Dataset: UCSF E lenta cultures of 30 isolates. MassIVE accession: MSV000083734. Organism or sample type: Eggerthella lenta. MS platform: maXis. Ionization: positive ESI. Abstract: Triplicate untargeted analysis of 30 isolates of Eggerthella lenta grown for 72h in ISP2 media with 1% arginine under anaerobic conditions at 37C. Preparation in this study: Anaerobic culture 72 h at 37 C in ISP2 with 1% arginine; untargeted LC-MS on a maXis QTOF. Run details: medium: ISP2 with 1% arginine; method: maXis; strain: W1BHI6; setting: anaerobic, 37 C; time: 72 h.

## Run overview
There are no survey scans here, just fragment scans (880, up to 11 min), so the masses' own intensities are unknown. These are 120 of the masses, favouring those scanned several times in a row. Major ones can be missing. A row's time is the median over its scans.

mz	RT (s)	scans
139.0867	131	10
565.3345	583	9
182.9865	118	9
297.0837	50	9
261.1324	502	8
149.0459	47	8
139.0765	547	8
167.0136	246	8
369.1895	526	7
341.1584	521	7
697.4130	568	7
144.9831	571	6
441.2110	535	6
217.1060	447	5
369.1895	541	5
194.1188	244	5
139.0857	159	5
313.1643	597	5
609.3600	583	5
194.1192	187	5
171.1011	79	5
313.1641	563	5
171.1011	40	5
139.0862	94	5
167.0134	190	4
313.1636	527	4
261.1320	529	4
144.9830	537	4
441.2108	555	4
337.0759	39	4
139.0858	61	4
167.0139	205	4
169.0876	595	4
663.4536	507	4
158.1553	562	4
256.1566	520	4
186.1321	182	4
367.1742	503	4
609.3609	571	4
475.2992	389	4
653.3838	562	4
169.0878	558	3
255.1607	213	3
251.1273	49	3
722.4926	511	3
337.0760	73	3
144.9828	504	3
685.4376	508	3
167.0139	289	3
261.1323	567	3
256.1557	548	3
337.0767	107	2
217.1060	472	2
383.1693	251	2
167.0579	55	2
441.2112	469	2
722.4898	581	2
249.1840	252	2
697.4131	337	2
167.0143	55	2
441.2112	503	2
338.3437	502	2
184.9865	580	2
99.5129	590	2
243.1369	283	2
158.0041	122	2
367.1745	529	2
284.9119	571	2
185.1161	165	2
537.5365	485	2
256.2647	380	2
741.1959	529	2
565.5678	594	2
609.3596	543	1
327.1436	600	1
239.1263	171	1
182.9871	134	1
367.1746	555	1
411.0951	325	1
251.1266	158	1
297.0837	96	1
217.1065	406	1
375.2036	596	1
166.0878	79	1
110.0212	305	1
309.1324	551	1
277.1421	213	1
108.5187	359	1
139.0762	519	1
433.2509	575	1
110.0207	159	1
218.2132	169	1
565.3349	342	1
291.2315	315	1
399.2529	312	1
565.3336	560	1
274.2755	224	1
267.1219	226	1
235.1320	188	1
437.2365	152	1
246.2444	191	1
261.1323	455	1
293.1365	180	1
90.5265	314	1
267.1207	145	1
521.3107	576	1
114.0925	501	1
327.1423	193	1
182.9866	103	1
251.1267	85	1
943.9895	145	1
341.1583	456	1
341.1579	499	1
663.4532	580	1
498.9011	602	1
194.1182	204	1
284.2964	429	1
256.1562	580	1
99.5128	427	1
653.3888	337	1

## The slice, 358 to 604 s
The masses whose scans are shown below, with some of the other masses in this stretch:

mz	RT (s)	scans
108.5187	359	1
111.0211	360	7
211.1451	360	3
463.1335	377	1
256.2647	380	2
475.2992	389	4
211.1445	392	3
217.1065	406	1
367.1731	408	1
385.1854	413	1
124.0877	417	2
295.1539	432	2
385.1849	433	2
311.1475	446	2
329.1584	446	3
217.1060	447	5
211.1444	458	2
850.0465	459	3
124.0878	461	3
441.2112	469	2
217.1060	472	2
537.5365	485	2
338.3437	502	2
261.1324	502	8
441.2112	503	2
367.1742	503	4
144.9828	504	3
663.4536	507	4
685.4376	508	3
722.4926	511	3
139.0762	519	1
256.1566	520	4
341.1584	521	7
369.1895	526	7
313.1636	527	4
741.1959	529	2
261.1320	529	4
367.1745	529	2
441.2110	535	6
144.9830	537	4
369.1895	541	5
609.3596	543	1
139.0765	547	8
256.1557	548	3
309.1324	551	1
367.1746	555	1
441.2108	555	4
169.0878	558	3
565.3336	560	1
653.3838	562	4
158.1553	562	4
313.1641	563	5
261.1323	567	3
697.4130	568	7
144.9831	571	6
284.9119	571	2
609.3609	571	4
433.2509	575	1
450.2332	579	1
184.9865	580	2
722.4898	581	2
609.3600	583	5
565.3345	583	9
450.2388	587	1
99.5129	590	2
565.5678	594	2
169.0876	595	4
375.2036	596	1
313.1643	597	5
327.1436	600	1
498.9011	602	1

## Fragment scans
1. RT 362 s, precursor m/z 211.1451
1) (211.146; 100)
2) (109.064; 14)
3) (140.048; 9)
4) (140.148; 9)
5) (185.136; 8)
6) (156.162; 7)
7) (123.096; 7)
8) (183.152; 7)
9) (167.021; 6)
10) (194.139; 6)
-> Ion formula C11H19N2O2+; adduct and structure open. A better scan would help confirm this.

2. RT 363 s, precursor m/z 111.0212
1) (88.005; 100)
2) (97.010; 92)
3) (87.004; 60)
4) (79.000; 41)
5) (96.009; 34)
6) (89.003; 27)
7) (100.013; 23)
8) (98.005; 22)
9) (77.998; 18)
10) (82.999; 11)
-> Small ions: 96.009 C4H2NO2+.

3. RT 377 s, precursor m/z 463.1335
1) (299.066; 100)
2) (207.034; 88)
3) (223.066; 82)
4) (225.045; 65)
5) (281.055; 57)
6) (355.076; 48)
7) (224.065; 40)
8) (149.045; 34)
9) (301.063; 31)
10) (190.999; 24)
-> Likely siloxane background ion.

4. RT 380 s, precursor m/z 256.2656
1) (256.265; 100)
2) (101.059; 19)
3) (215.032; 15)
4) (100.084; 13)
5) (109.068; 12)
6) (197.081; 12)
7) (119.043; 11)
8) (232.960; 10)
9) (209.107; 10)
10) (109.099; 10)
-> Best ion formula, uncertain: C16H34NO+. A better scan would help confirm this.

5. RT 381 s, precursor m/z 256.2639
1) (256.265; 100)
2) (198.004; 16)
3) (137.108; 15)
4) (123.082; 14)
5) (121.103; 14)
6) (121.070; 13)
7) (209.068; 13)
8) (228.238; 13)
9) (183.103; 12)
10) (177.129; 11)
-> Best ion formula, uncertain: C16H34NO+. A better scan would help confirm this.

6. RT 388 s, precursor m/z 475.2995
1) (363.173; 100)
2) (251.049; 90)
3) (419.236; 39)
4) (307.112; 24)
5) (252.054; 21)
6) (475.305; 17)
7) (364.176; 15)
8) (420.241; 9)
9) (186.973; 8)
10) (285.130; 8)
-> Likely formula C28H43O4P ([M+H]+, ion C28H44O4P+). Likely class: Organic phosphoric acids and derivatives.
Peaks: 419.236: C24H36O4P+ | 363.173: C20H28O4P+ | 307.112: C16H20O4P+

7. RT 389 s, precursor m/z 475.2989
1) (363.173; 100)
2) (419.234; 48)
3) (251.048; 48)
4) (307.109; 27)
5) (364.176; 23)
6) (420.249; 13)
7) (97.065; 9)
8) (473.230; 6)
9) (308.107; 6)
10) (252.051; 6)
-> Likely formula C28H43O4P ([M+H]+, ion C28H44O4P+). Likely class: Organic phosphoric acids and derivatives.
Peaks: 419.234: C24H36O4P+ | 363.173: C20H28O4P+ | 307.109: C16H20O4P+ | 97.065: C6H9O+

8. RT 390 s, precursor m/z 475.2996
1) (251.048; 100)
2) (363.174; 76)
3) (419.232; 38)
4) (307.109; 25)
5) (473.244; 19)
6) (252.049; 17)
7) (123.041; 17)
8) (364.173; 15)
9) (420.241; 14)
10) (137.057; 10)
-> Best ion formula, uncertain: C28H44O4P+. Likely class: Organic phosphoric acids and derivatives.
Peaks: 420.241: C24H37O4P+• | 363.174: C20H28O4P+ | 307.109: C16H20O4P+
Possible structures for C28H43O4P [M+H]+ (probability): CC(C)(C)CC(C)(C)c1ccc(OP(=O)(O)Oc2ccc(C(C)(C)CC(C)(C)C)cc2)cc1: 0.18 | bis(4-octylphenyl) hydrogen phosphate, CCCCCCCCc1ccc(OP(=O)(O)Oc2ccc(CCCCCCCC)cc2)cc1: 0.07 | bis(4-tert-butylphenyl) 2-ethylhexyl phosphate, CCCCC(CC)COP(=O)(Oc1ccc(C(C)(C)C)cc1)Oc1ccc(C(C)(C)C)cc1: 0.06 | bis(2,4-ditert-butylphenyl) hydrogen phosphate, CC(C)(C)c1ccc(OP(=O)(O)Oc2ccc(C(C)(C)C)cc2C(C)(C)C)c(C(C)(C)C)c1: 0.05 | not listed: 0.64

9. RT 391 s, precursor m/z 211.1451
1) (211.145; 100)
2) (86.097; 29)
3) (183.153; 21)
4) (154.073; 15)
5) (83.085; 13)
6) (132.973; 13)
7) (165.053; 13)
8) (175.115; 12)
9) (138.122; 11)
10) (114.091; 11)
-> Best ion formula, uncertain: C11H19N2O2+.

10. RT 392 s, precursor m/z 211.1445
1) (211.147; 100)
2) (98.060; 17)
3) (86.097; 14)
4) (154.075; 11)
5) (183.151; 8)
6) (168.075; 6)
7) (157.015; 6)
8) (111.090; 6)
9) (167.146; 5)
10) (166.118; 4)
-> Mass differences fit CO to 183.151. Small ions: 98.060 C5H8NO+, 86.097 C5H12N+. Often a marker: 86.097 (leucine or isoleucine immonium); isomers are possible. Ranked ion formulas (unconfirmed): C11H19N2O2+, score 0.33.

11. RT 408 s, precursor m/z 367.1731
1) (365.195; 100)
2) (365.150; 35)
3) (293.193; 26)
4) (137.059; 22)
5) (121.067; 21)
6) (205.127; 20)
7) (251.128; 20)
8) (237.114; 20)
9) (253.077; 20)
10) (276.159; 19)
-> No confident match or formula.

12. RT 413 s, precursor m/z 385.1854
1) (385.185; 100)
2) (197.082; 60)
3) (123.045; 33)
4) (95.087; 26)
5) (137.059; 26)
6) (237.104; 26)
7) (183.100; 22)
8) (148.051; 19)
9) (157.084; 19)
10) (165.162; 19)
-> Best ion formula, uncertain: C19H29O8+. A better scan would help confirm this. Some main peaks are unassigned, so the spectrum may be mixed.

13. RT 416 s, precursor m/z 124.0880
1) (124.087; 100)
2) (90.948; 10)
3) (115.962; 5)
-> Best ion formula, uncertain: C6H10N3+. A better scan would help confirm this.

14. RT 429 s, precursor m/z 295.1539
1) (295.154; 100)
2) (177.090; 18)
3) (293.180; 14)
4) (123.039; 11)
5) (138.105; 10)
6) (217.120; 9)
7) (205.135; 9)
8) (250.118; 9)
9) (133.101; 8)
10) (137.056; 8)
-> Mass differences fit C6H10O5 to 133.101. Small ions: 133.101 C10H13+.

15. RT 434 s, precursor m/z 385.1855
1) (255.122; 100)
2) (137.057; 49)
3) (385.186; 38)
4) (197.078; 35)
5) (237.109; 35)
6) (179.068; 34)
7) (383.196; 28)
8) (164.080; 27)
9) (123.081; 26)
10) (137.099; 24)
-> Best ion formula, uncertain: C19H29O8+. A better scan would help confirm this. Some main peaks are unassigned, so the spectrum may be mixed.

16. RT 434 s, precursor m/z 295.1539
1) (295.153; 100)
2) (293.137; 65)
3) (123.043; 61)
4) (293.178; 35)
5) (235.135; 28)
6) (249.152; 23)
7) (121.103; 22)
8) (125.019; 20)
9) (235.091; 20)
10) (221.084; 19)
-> Best ion formula, uncertain: C16H23O5+.

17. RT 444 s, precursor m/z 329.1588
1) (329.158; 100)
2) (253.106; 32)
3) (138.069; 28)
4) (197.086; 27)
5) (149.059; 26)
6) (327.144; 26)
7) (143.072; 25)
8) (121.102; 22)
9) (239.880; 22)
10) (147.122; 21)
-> Small ions: 121.102 C9H13+.

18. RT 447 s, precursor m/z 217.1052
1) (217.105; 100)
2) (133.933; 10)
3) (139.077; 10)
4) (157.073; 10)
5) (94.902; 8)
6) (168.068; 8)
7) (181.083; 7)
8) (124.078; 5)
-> Best ion formula, uncertain: C6H13N6O3+.

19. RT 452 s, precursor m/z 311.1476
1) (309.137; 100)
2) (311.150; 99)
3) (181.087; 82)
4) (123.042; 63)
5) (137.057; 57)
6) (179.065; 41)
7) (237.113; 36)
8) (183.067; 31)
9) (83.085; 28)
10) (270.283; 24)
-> Small ions: 83.085 C6H11+.

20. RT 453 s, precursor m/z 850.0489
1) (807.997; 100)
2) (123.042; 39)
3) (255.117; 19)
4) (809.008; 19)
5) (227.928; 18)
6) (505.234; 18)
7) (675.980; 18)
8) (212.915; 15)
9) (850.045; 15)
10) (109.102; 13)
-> Small ions: 109.102 C8H13+.

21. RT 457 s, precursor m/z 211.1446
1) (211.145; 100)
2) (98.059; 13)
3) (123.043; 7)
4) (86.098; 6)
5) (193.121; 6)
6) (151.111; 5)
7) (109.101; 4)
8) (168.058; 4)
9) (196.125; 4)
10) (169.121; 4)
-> Best ion formula, uncertain: C11H19N2O2+.

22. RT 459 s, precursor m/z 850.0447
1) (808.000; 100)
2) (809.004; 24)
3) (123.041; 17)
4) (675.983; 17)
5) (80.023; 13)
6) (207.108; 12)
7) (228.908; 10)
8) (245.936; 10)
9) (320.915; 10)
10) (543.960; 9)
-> Mass differences fit C3H6 to 808.000.

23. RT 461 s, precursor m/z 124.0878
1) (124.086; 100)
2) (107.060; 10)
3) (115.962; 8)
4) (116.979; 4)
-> Best ion formula, uncertain: C6H10N3+. A better scan would help confirm this.

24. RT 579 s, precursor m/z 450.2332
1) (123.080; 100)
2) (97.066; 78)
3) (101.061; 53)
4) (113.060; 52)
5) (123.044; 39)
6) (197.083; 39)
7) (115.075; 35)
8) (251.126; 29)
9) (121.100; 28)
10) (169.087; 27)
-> Small ions: 113.060 C6H9O2+.

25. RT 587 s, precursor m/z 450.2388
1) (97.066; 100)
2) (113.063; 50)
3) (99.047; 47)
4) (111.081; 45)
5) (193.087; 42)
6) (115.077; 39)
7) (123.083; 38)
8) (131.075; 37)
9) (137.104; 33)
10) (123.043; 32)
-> Small ions: 97.066 C6H9O+.

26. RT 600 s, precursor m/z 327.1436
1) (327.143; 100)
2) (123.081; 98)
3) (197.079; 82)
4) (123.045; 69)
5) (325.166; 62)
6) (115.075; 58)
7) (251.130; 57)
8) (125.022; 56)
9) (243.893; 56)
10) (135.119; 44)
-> Best ion formula, uncertain: C14H24NaO7+. The call may need more than this one scan.

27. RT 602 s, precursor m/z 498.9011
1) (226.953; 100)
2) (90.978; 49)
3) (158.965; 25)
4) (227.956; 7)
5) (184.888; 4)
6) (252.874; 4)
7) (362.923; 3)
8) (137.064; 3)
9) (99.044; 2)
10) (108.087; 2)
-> Likely salt cluster ion.

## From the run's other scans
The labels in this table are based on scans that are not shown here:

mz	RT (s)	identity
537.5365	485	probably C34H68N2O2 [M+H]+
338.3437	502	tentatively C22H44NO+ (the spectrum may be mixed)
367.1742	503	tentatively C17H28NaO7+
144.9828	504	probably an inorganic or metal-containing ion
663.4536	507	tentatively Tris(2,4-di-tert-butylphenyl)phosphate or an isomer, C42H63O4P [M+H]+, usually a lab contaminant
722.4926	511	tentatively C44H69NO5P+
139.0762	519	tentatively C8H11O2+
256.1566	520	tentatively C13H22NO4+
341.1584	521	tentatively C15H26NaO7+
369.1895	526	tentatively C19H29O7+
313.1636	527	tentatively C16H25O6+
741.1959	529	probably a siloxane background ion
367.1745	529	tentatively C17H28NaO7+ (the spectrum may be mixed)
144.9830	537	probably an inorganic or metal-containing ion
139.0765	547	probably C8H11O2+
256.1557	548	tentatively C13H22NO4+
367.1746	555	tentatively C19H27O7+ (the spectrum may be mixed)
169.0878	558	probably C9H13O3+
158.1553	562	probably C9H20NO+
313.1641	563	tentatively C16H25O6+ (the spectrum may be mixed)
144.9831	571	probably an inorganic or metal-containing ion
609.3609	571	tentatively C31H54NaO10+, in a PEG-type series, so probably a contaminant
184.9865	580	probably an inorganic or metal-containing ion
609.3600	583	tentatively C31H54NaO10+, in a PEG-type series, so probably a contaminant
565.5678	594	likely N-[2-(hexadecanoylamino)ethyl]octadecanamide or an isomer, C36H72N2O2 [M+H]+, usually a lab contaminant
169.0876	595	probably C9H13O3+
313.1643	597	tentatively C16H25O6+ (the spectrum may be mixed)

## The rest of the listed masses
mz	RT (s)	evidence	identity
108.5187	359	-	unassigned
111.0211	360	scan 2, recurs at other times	unassigned (perhaps background, or a peak's tail)
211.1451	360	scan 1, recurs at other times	probably C11H19N2O2+ (perhaps background, or a peak's tail)
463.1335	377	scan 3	probably a siloxane background ion
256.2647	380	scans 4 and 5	tentatively C16H34NO+
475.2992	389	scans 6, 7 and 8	probably C28H43O4P [M+H]+
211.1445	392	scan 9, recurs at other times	tentatively C11H19N2O2+ (perhaps background, or a peak's tail)
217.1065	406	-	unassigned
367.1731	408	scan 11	unassigned
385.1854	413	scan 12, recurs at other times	tentatively C19H29O8+ (the spectrum may be mixed) (perhaps background, or a peak's tail)
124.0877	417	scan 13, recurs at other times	tentatively C6H10N3+ (perhaps background, or a peak's tail)
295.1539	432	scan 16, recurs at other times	tentatively C16H23O5+ (perhaps background, or a peak's tail)
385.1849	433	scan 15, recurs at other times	tentatively C19H29O8+ (the spectrum may be mixed) (perhaps background, or a peak's tail)
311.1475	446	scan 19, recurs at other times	unassigned (perhaps background, or a peak's tail)
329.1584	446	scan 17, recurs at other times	unassigned (perhaps background, or a peak's tail)
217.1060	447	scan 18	tentatively C6H13N6O3+
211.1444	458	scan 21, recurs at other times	tentatively C11H19N2O2+ (perhaps background, or a peak's tail)
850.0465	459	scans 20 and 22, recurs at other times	unassigned (perhaps background, or a peak's tail)
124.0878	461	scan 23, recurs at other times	tentatively C6H10N3+ (perhaps background, or a peak's tail)
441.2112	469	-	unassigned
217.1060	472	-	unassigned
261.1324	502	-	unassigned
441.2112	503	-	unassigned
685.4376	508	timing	probably [M+Na]+ of the molecule that gives 663.4536 (tentatively Tris(2,4-di-tert-butylphenyl)phosphate or an isomer), usually a lab contaminant
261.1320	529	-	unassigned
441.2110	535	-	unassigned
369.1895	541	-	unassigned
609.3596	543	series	likely a PEG-type polymer or detergent, one of a series with steps of C2H4O
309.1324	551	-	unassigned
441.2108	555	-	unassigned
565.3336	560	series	likely a PEG-type polymer or detergent, one of a series with steps of C2H4O
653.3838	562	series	likely a PEG-type polymer or detergent, one of a series with steps of C2H4O
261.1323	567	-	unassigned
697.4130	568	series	likely a PEG-type polymer or detergent, one of a series with steps of C2H4O
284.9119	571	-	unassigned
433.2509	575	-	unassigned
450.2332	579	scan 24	unassigned
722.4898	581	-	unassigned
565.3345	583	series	likely a PEG-type polymer or detergent, one of a series with steps of C2H4O
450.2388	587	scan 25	unassigned
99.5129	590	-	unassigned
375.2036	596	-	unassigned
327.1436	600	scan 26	tentatively C14H24NaO7+
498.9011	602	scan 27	probably a salt cluster ion

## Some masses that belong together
- At 507 s, 2 masses probably come from one molecule, tentatively Tris(2,4-di-tert-butylphenyl)phosphate or an isomer (C42H63O4P), usually a lab contaminant: 663.4536 [M+H]+ and 685.4376 [M+Na]+.